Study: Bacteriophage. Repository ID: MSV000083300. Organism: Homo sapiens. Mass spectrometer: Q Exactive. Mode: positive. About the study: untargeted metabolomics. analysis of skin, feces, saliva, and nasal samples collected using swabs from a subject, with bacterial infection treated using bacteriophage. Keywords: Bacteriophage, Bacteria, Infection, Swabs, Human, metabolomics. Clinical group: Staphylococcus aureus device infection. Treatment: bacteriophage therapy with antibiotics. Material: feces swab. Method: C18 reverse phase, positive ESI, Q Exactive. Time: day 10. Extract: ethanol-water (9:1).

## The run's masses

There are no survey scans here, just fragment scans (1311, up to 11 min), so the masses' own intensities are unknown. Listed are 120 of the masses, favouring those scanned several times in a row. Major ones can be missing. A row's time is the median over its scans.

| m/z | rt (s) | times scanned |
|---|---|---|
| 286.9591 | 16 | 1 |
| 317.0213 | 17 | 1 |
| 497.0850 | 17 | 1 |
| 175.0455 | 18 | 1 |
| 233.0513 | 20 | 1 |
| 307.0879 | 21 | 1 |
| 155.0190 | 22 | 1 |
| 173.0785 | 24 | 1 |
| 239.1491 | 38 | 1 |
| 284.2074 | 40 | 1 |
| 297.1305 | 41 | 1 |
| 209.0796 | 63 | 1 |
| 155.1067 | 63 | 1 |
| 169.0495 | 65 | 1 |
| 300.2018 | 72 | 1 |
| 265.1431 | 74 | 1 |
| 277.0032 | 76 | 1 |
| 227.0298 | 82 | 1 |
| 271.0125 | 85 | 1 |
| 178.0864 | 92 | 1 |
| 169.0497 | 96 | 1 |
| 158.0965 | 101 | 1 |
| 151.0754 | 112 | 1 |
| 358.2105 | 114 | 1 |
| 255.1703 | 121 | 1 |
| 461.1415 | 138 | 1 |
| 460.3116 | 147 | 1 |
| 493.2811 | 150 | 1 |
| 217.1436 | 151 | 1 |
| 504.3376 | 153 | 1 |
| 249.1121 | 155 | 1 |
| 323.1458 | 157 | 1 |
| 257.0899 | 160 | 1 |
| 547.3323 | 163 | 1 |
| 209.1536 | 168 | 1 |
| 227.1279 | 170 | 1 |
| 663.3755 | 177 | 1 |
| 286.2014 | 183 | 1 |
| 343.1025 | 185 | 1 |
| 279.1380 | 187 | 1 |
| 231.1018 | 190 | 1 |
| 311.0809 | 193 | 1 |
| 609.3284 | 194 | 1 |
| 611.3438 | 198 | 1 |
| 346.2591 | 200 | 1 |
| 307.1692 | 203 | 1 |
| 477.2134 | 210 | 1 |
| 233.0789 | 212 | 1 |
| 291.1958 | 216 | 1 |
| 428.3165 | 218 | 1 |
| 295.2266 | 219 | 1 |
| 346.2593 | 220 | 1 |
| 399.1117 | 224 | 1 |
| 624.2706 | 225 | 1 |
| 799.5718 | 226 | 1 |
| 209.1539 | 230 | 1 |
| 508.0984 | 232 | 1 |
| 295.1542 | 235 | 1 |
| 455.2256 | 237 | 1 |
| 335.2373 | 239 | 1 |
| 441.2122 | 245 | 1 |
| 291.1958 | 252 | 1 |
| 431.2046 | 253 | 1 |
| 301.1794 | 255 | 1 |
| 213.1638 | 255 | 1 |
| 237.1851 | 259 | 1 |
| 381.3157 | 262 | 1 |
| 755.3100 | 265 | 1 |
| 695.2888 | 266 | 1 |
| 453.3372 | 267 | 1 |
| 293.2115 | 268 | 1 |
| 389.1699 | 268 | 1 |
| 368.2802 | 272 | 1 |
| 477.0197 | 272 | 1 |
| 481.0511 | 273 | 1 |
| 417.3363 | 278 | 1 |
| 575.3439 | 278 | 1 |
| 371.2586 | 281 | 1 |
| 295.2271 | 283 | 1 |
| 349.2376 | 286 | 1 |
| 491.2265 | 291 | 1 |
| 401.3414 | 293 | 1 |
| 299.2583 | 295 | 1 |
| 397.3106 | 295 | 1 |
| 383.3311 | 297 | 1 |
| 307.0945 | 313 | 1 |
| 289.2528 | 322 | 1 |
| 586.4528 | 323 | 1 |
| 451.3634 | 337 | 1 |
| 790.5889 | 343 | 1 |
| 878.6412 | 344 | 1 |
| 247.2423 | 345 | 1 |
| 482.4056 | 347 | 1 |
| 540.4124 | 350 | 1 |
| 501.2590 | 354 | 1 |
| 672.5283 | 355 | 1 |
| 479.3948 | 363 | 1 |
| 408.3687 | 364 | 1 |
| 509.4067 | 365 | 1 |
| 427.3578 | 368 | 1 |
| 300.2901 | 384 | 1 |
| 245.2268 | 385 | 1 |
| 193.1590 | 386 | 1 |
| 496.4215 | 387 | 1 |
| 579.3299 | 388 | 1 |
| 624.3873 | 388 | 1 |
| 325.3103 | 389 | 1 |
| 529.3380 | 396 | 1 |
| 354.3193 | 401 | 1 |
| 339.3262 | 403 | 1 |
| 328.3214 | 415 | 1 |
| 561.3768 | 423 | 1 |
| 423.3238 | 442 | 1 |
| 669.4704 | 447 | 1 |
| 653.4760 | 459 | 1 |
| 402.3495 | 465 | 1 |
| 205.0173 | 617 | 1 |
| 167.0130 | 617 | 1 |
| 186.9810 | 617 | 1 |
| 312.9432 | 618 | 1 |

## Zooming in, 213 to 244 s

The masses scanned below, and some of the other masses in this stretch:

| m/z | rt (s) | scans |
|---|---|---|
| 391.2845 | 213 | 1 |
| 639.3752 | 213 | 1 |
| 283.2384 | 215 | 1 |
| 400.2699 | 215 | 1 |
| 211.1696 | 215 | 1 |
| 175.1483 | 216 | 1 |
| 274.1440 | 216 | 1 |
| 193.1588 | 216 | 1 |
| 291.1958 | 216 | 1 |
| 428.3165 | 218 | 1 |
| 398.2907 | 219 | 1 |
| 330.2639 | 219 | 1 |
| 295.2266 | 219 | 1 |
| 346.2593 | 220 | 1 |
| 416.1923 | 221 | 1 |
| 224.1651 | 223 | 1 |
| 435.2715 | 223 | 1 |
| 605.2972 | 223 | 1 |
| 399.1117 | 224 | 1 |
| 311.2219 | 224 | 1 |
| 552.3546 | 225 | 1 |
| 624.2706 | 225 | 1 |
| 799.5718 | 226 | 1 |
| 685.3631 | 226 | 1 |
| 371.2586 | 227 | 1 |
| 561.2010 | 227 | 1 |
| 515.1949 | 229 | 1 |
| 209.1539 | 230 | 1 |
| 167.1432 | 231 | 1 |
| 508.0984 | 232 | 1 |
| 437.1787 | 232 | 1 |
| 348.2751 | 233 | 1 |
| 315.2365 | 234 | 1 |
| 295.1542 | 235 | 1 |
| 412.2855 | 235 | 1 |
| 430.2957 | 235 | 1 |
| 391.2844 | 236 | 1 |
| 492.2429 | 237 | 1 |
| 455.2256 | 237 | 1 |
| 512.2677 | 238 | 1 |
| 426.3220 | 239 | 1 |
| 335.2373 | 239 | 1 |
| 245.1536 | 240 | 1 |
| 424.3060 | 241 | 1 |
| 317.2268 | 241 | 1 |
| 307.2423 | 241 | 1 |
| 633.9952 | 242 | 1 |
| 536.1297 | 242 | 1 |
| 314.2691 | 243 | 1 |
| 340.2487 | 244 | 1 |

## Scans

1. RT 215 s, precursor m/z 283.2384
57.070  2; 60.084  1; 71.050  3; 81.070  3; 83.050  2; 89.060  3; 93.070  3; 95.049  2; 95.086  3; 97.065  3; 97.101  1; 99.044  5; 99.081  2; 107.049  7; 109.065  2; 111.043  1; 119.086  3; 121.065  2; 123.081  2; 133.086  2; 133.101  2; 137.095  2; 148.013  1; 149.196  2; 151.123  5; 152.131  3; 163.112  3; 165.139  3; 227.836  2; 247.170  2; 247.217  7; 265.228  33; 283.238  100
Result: Ion formula probably C16H31N2O2+.
Peak formulas, by exact mass: 57.070: C4H9+; 71.050: C4H7O+; 81.070: C6H9+; 83.050: C5H7O+; 93.070: C7H9+ loss of C9H22N2O2; 95.049: C6H7O+ loss of C10H24N2O; 95.086: C7H11+ loss of C9H20N2O2; 97.065: C6H9O+ loss of C10H22N2O; 97.101: C7H13+ loss of C9H18N2O2; 99.044: C5H7O2+ loss of C11H24N2; 99.081: C6H11O+ loss of C10H20N2O; 107.049: C7H7O+; 109.065: C7H9O+ loss of C9H22N2O; 119.086: C9H11+; 121.065: C8H9O+; 123.081: C8H11O+ loss of C8H20N2O; 133.101: C10H13+; 137.095: C9H13O+ loss of C7H18N2O; 151.123: C9H15N2+ loss of C7H16O2; 165.139: C10H17N2+ loss of C6H14O2; 247.217: C16H27N2+ loss of 2 H2O; 265.228: C16H29N2O+ loss of H2O; 283.238: C16H31N2O2+ precursor

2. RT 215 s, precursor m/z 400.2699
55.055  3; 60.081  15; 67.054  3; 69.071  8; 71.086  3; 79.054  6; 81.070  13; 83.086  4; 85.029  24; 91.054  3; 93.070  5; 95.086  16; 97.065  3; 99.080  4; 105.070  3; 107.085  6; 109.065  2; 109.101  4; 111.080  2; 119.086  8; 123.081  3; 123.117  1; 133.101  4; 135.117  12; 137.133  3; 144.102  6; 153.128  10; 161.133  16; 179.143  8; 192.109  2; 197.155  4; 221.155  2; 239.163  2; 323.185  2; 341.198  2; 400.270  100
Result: [M+H]+ of CAR 14:2;O2, C21H37NO6 (rule-based lipid annotation). The places of the oxygens and of any double bond are not determined.
Peak formulas, by exact mass: 55.055: C4H7+; 60.081: C3H10N+; 67.054: C5H7+; 69.071: C5H9+; 71.086: C5H11+; 79.054: C6H7+; 81.070: C6H9+; 83.086: C6H11+; 85.029: C4H5O2+; 91.054: C7H7+; 93.070: C7H9+; 95.086: C7H11+; 97.065: C6H9O+; 99.080: C6H11O+; 105.070: C8H9+; 107.085: C8H11+; 109.065: C7H9O+; 109.101: C8H13+; 111.080: C7H11O+; 119.086: C9H11+; 123.081: C8H11O+; 123.117: C9H15+; 133.101: C10H13+; 135.117: C10H15+; 137.133: C10H17+; 144.102: C7H14NO2+; 153.128: C10H17O+; 161.133: C12H17+; 179.143: C12H19O+; 197.155: C12H21O2+; 221.155: C14H21O2+ loss of C7H17NO4; 323.185: C18H27O5+; 400.270: C21H38NO6+ precursor

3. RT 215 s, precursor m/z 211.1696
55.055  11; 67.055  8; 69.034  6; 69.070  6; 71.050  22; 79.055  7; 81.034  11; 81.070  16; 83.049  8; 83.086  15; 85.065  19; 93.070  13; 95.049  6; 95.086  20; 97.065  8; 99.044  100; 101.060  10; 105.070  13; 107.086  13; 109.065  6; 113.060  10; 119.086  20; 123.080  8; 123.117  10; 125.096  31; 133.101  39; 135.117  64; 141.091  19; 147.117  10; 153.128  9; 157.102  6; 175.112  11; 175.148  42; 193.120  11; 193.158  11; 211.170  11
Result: C13H23O2+; most likely C13H22O2 as [M+H]+. No structure assigned.
Peak formulas, by exact mass: 55.055: C4H7+ loss of C9H16O2; 67.055: C5H7+ loss of C8H16O2; 69.034: C4H5O+ loss of C9H18O; 69.070: C5H9+ loss of C8H14O2; 71.050: C4H7O+ loss of C9H16O; 79.055: C6H7+ loss of C7H16O2; 81.034: C5H5O+ loss of C8H18O; 81.070: C6H9+ loss of C7H14O2; 83.049: C5H7O+ loss of C8H16O; 83.086: C6H11+ loss of C7H12O2; 85.065: C5H9O+ loss of C8H14O; 93.070: C7H9+ loss of C6H14O2; 95.049: C6H7O+ loss of C7H16O; 95.086: C7H11+ loss of C6H12O2; 97.065: C6H9O+ loss of C7H14O; 99.044: C5H7O2+ loss of C8H16; 101.060: C5H9O2+ loss of C8H14; 105.070: C8H9+; 107.086: C8H11+ loss of C5H12O2; 109.065: C7H9O+ loss of C6H14O; 113.060: C6H9O2+ loss of C7H14; 123.080: C8H11O+ loss of C5H12O; 123.117: C9H15+ loss of C4H8O2; 125.096: C8H13O+ loss of C5H10O; 133.101: C10H13+; 135.117: C10H15+ loss of C3H8O2; 141.091: C8H13O2+ loss of C5H10; 147.117: C11H15+; 153.128: C10H17O+ loss of C3H6O; 175.148: C13H19+ loss of 2 H2O; 211.170: C13H23O2+ precursor

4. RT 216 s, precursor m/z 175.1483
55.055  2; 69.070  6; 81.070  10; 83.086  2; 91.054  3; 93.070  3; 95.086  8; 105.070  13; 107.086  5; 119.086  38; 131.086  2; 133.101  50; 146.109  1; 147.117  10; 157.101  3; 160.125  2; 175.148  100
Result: Comes out with scan 3, and together they fit one molecule, C13H22O2, as [M+H]+ there and [M+H-2H2O]+ here. That would make the ion C13H19+.
Peak formulas, by exact mass: 69.070: C5H9+ loss of C8H10; 81.070: C6H9+ loss of C7H10; 91.054: C7H7+ loss of C6H12; 93.070: C7H9+ loss of C6H10; 95.086: C7H11+ loss of C6H8; 105.070: C8H9+ loss of C5H10; 107.086: C8H11+ loss of C5H8; 119.086: C9H11+ loss of C4H8; 133.101: C10H13+ loss of C3H6; 147.117: C11H15+ loss of C2H4; 175.148: C13H19+ precursor

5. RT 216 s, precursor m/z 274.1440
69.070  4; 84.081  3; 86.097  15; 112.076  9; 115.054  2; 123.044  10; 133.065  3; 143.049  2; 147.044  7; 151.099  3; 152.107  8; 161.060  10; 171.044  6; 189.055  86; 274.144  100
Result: Tentatively O=C(C=CC=Cc1ccc(O)c(O)c1)N1CCCCC1 (C16H19NO3, [M+H]+). Class: Piperidines.
Structure candidates for C16H19NO3 [M+H]+, most likely first: 66% O=C(C=CC=Cc1ccc(O)c(O)c1)N1CCCCC1; 34% none of these
Peak formulas, by exact mass: 69.070: C5H9+; 86.097: C5H12N+ loss of C11H8O3; 112.076: C6H10NO+ loss of C10H10O2; 123.044: C7H7O2+ loss of C9H13NO; 147.044: C9H7O2+ loss of C7H13NO; 152.107: C9H14NO+ loss of C7H6O2; 161.060: C10H9O2+ loss of C6H11NO; 171.044: C11H7O2+ loss of C5H13NO; 189.055: C11H9O3+ loss of C5H11N; 274.144: C16H20NO3+ precursor

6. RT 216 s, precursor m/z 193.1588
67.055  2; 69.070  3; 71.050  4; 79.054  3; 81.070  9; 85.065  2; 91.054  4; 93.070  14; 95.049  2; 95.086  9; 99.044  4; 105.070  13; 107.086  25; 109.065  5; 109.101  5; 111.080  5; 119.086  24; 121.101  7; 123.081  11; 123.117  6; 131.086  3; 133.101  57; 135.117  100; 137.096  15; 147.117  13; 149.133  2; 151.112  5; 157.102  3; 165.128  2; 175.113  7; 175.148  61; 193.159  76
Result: Comes out with scan 3, and the two masses fit one molecule, C13H22O2, as [M+H]+ there and [M+H-H2O]+ here. That would make the ion C13H21O+.
Structure candidates for C13H20O [M+H]+, most likely first: 10% Ionone, CC(=O)C=CC1C(C)=CCCC1(C)C; 5% 1-(3-methyl-6-prop-1-en-2-ylcyclohex-2-en-1-yl)propan-2-one, C=C(C)C1CCC(C)=CC1CC(C)=O; 4% pseudoionone, CC(=O)C=CC=C(C)CCC=C(C)C; 81% none of these
Peak formulas, by exact mass: 81.070: C6H9+ loss of C7H12O; 93.070: C7H9+ loss of C6H12O; 95.086: C7H11+ loss of C6H10O; 105.070: C8H9+ loss of C5H12O; 107.086: C8H11+ loss of C5H10O; 109.065: C7H9O+ loss of C6H12; 109.101: C8H13+ loss of C5H8O; 111.080: C7H11O+ loss of C6H10; 119.086: C9H11+ loss of C4H10O; 121.101: C9H13+ loss of C4H8O; 123.081: C8H11O+ loss of C5H10; 123.117: C9H15+ loss of C4H6O; 133.101: C10H13+ loss of C3H8O; 135.117: C10H15+ loss of C3H6O; 137.096: C9H13O+ loss of C4H8; 147.117: C11H15+ loss of C2H6O; 151.112: C10H15O+ loss of C3H6; 175.148: C13H19+ loss of H2O; 193.159: C13H21O+ precursor

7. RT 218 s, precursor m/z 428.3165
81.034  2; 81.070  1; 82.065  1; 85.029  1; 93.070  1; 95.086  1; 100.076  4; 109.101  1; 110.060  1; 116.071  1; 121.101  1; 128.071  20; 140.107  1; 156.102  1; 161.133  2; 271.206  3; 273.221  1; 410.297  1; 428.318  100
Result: C27H42NO3+; most likely C27H41NO3 as [M+H]+. No structure assigned.
Peak formulas, by exact mass: 81.034: C5H5O+; 85.029: C4H5O2+; 100.076: C5H10NO+; 110.060: C6H8NO+; 128.071: C6H10NO2+; 140.107: C8H14NO+; 156.102: C8H14NO2+; 161.133: C12H17+; 271.206: C19H27O+ loss of C8H15NO2; 428.318: C27H42NO3+ precursor

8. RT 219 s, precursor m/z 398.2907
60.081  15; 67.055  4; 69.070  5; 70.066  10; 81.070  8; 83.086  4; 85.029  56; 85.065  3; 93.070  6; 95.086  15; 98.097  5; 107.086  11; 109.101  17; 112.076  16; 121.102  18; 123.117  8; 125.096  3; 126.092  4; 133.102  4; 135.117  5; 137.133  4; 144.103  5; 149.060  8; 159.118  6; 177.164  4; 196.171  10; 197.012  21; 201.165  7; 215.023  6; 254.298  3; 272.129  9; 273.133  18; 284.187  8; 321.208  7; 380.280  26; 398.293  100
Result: CAR 15:2;O, C22H39NO5, [M+H]+; acylcarnitine by its class-specific fragments.
Peak formulas, by exact mass: 60.081: C3H10N+; 67.055: C5H7+; 69.070: C5H9+; 70.066: C4H8N+; 81.070: C6H9+; 83.086: C6H11+; 85.029: C4H5O2+; 85.065: C5H9O+; 93.070: C7H9+; 95.086: C7H11+; 98.097: C6H12N+; 107.086: C8H11+; 109.101: C8H13+; 112.076: C6H10NO+; 121.102: C9H13+; 123.117: C9H15+; 125.096: C8H13O+; 126.092: C7H12NO+; 133.102: C10H13+; 135.117: C10H15+; 137.133: C10H17+; 144.103: C7H14NO2+; 149.060: C9H9O2+; 159.118: C12H15+; 177.164: C13H21+; 196.171: C12H22NO+; 201.165: C15H21+; 380.280: C22H38NO4+ loss of H2O; 398.293: C22H40NO5+ precursor

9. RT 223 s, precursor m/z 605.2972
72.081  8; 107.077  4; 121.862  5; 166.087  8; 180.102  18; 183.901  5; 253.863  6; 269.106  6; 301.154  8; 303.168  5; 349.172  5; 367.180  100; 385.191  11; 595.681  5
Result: Ion formula probably C33H41N4O7+. This spectrum alone may not be enough to confirm it.
Peak formulas, by exact mass: 72.081: C4H10N+; 166.087: C9H12NO2+; 180.102: C10H14NO2+; 301.154: C17H21N2O3+; 349.172: C13H25N4O7+; 367.180: C25H23N2O+; 385.191: C25H25N2O2+

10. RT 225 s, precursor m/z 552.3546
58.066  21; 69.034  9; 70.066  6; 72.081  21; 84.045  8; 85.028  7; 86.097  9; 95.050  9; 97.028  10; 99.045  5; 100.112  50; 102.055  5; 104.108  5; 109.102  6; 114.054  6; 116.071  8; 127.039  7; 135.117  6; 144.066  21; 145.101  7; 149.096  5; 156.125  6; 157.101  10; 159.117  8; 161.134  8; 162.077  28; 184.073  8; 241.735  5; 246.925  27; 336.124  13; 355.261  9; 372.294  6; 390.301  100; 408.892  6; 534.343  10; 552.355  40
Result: Precursor loses H2O to 534.343, C6H10O5 to 390.301. Ranked ion formulas (unconfirmed): C30H50NO8+, score 0.80. Under C30H50NO8+: peaks explained: 534.343 C30H48NO7+, 390.301 C24H40NO3+, 162.077 C6H12NO4+, 161.134 C12H17+, 159.117 C12H15+, 157.101 C12H13+, 149.096 C10H13O+, 145.101 C11H13+, 144.066 C6H10NO3+, 135.117 C10H15+, 127.039 C6H7O3+, 116.071 C5H10NO2+, 114.054 C5H8NO2+, 109.102 C8H13+, 104.108 C5H14NO+, 102.055 C4H8NO2+, 100.112 C6H14N+, 99.045 C5H7O2+, 97.028 C5H5O2+, 95.050 C6H7O+, 86.097 C5H12N+, 85.028 C4H5O2+, 84.045 C4H6NO+, 72.081 C4H10N+, 70.066 C4H8N+, 69.034 C4H5O+, 58.066 C3H8N+. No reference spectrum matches.

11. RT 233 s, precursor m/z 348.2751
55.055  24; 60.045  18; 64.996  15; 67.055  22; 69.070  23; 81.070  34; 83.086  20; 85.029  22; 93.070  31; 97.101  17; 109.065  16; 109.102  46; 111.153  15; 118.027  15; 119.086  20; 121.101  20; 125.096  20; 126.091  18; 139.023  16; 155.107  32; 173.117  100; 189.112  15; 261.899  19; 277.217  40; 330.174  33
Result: Tentatively the lipid FA 18:1;O3 (C18H34O5, [M+NH4]+).
Peak formulas, by exact mass: 55.055: C4H7+; 67.055: C5H7+; 69.070: C5H9+; 81.070: C6H9+; 83.086: C6H11+; 85.029: C4H5O2+; 93.070: C7H9+; 97.101: C7H13+; 109.065: C7H9O+; 109.102: C8H13+; 119.086: C9H11+; 121.101: C9H13+; 125.096: C8H13O+; 155.107: C9H15O2+; 173.117: C9H17O3+ loss of C9H21NO2; 189.112: C9H17O4+ loss of C9H21NO; 277.217: C18H29O2+

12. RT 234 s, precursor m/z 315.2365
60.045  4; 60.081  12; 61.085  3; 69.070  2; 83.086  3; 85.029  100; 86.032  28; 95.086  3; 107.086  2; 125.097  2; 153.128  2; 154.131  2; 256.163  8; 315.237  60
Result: Fragments with one fitting formula: 85.029 C4H5O2+, 60.081 C3H10N+. Possible markers: 85.029 (the acylcarnitine marker). No confident formula. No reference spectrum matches.

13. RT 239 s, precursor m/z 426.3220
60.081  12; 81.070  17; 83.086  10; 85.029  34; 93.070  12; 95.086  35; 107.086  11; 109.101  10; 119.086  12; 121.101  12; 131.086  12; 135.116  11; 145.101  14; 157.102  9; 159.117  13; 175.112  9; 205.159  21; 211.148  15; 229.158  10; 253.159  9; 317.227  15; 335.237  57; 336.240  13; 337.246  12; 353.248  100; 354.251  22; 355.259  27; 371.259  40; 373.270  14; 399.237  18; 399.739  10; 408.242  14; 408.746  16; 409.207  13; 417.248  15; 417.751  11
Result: Ion formula C24H44NO5+; adduct and structure open. This scan alone may not settle the call. Much of the strong signal is not assigned to this ion.

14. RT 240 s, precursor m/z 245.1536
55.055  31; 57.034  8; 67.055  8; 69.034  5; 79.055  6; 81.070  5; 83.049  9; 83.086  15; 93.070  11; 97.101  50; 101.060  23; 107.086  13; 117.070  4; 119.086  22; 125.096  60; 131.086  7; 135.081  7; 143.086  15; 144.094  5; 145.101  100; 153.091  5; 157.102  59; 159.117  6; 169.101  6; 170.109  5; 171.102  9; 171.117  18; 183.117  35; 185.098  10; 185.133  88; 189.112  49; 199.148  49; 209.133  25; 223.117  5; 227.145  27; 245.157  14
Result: Ion formula C16H21O2+; adduct and structure open.
Peak formulas, by exact mass: 55.055: C4H7+ loss of C12H14O2; 57.034: C3H5O+ loss of C13H16O; 67.055: C5H7+ loss of C11H14O2; 69.034: C4H5O+ loss of C12H16O; 79.055: C6H7+ loss of C10H14O2; 81.070: C6H9+ loss of C10H12O2; 83.049: C5H7O+ loss of C11H14O; 83.086: C6H11+ loss of C10H10O2; 93.070: C7H9+ loss of C9H12O2; 97.101: C7H13+ loss of C9H8O2; 101.060: C5H9O2+ loss of C11H12; 107.086: C8H11+ loss of C8H10O2; 117.070: C9H9+ loss of C7H12O2; 119.086: C9H11+ loss of C7H10O2; 125.096: C8H13O+ loss of C8H8O; 131.086: C10H11+ loss of C6H10O2; 135.081: C9H11O+ loss of C7H10O; 143.086: C11H11+ loss of C5H10O2; 145.101: C11H13+ loss of C5H8O2; 153.091: C9H13O2+ loss of C7H8; 157.102: C12H13+ loss of C4H8O2; 159.117: C12H15+ loss of C4H6O2; 169.101: C13H13+ loss of C3H8O2; 171.117: C13H15+ loss of C3H6O2; 183.117: C14H15+ loss of C2H6O2; 185.133: C14H17+ loss of C2H4O2; 199.148: C15H19+ loss of CH2O2; 209.133: C16H17+ loss of 2 H2O

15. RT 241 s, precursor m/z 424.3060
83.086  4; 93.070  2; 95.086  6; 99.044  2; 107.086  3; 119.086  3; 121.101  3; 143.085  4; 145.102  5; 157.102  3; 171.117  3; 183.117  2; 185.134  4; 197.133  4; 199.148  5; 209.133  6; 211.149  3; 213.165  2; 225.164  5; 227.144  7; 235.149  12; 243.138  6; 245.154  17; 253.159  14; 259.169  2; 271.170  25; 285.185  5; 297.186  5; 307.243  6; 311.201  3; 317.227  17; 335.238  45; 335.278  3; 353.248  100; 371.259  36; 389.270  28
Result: Tentatively 7-Ketodeoxycholic acid, CC(CCC(=O)O)C1CCC2C3C(=O)CC4CC(O)CCC4(C)C3CC(O)C12C (C24H38O5, [M+NH4]+). Class: Steroids and steroid derivatives.
Structure candidates for C24H38O5 [M+NH4]+, most likely first: 66% 7-Ketodeoxycholic acid, CC(CCC(=O)O)C1CCC2C3C(=O)CC4CC(O)CCC4(C)C3CC(O)C12C; 34% none of these
Peak formulas, by exact mass: 95.086: C7H11+; 145.102: C11H13+; 199.148: C15H19+; 209.133: C16H17+; 225.164: C17H21+; 227.144: C16H19O+; 307.243: C23H31+; 335.238: C24H31O+; 353.248: C24H33O2+; 371.259: C24H35O3+ loss of 2 H2O + NH3; 389.270: C24H37O4+ loss of H2O + NH3

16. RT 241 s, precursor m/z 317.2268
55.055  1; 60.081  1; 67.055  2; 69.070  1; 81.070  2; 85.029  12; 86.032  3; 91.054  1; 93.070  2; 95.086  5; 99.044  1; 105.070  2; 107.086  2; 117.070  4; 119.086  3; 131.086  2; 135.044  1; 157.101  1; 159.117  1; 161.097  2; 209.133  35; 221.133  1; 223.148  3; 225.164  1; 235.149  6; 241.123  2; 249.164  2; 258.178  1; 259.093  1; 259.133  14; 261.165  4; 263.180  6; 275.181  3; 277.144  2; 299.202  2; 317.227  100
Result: Ion formula probably C24H29+. May be an in-source fragment.
Peak formulas, by exact mass: 55.055: C4H7+; 67.055: C5H7+; 81.070: C6H9+; 91.054: C7H7+; 93.070: C7H9+; 95.086: C7H11+; 105.070: C8H9+; 107.086: C8H11+; 117.070: C9H9+; 119.086: C9H11+ loss of C15H18; 131.086: C10H11+ loss of C14H18; 159.117: C12H15+ loss of C12H14; 209.133: C16H17+ loss of C8H12; 223.148: C17H19+ loss of C7H10; 235.149: C18H19+ loss of C6H10; 249.164: C19H21+ loss of C5H8; 261.165: C20H21+ loss of C4H8; 263.180: C20H23+ loss of C4H6; 275.181: C21H23+ loss of C3H6; 317.227: C24H29+ precursor

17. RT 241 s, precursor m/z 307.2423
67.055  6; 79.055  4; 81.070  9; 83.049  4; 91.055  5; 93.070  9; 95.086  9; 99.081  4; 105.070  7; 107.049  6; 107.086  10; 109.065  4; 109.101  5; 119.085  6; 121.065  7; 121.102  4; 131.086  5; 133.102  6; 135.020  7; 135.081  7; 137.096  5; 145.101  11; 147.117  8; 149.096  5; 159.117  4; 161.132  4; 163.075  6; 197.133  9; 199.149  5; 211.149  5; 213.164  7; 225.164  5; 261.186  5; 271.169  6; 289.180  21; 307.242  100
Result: Fragments with one fitting formula: 161.132 C12H17+, 159.117 C12H15+, 147.117 C11H15+, 145.101 C11H13+, 131.086 C10H11+, 121.102 C9H13+, 119.085 C9H11+, 109.101 C8H13+, 107.086 C8H11+, 107.049 C7H7O+, 105.070 C8H9+, 99.081 C6H11O+, 95.086 C7H11+, 93.070 C7H9+, 91.055 C7H7+, 83.049 C5H7O+, 81.070 C6H9+, 79.055 C6H7+, 67.055 C5H7+. Possible markers: 91.055 (benzyl or tropylium). No confident formula. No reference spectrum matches.

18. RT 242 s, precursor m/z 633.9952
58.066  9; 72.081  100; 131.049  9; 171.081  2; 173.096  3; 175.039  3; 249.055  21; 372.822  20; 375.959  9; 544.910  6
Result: Fragments with one fitting formula: 72.081 C4H10N+, 58.066 C3H8N+. No confident formula. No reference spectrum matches.

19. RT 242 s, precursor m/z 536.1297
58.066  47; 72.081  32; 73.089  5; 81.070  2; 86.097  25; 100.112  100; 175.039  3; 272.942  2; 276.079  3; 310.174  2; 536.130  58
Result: Fragments with one fitting formula: 100.112 C6H14N+, 86.097 C5H12N+, 72.081 C4H10N+, 58.066 C3H8N+. Possible markers: 86.097 (leucine or isoleucine immonium). No confident formula. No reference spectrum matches.

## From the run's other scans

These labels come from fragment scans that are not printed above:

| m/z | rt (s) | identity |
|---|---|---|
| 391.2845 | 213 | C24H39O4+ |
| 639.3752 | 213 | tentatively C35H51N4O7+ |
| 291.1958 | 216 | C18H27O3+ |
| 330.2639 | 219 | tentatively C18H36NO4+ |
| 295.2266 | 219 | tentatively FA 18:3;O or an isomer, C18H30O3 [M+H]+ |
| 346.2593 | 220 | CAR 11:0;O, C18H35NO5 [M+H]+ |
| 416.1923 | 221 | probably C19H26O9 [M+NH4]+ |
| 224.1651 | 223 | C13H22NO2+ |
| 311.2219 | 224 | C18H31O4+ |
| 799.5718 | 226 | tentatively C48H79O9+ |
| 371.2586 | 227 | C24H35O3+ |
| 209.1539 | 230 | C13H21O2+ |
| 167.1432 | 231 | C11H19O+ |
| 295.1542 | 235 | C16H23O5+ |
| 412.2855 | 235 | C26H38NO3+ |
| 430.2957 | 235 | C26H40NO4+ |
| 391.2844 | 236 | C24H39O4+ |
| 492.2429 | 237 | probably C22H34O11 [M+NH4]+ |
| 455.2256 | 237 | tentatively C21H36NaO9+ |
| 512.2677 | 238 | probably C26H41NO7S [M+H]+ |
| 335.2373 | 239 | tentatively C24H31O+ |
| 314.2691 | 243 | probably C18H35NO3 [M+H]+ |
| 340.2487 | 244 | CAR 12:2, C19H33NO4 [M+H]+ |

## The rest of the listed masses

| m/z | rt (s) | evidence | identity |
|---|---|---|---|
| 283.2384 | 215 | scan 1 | tentatively C16H31N2O2+ |
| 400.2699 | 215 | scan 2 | CAR 14:2;O2, C21H37NO6 [M+H]+ |
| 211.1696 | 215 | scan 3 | probably C13H22O2 [M+H]+ |
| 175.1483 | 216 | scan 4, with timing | probably [M+H-2H2O]+ of the molecule that gives 211.1696 (C13H22O2) |
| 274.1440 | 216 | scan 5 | tentatively O=C(C=CC=Cc1ccc(O)c(O)c1)N1CCCCC1, C16H19NO3 [M+H]+ |
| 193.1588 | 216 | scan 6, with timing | probably [M+H-H2O]+ of the molecule that gives 211.1696 (C13H22O2) |
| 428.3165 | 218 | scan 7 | probably C27H41NO3 [M+H]+ |
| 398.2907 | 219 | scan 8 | CAR 15:2;O, C22H39NO5 [M+H]+ |
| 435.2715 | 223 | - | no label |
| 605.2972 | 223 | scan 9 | tentatively C33H41N4O7+ |
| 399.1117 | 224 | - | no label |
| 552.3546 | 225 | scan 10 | no label |
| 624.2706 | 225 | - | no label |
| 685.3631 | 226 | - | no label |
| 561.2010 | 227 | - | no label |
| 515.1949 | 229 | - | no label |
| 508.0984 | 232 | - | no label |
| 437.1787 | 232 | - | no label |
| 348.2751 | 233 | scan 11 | tentatively FA 18:1;O3, C18H34O5 [M+NH4]+ |
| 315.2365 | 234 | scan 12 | no label |
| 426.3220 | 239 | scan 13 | probably C24H44NO5+ (the spectrum may be mixed) |
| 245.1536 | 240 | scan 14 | C16H21O2+ |
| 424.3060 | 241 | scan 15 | tentatively 7-Ketodeoxycholic acid, C24H38O5 [M+NH4]+ |
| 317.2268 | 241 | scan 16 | tentatively C24H29+ |
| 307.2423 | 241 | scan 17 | no label |
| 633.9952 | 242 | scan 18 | no label |
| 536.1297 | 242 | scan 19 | no label |

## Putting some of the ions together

- At 215 s, 3 masses probably come from one molecule, C13H22O2: 211.1696 [M+H]+, 193.1588 [M+H-H2O]+ and 175.1483 [M+H-2H2O]+.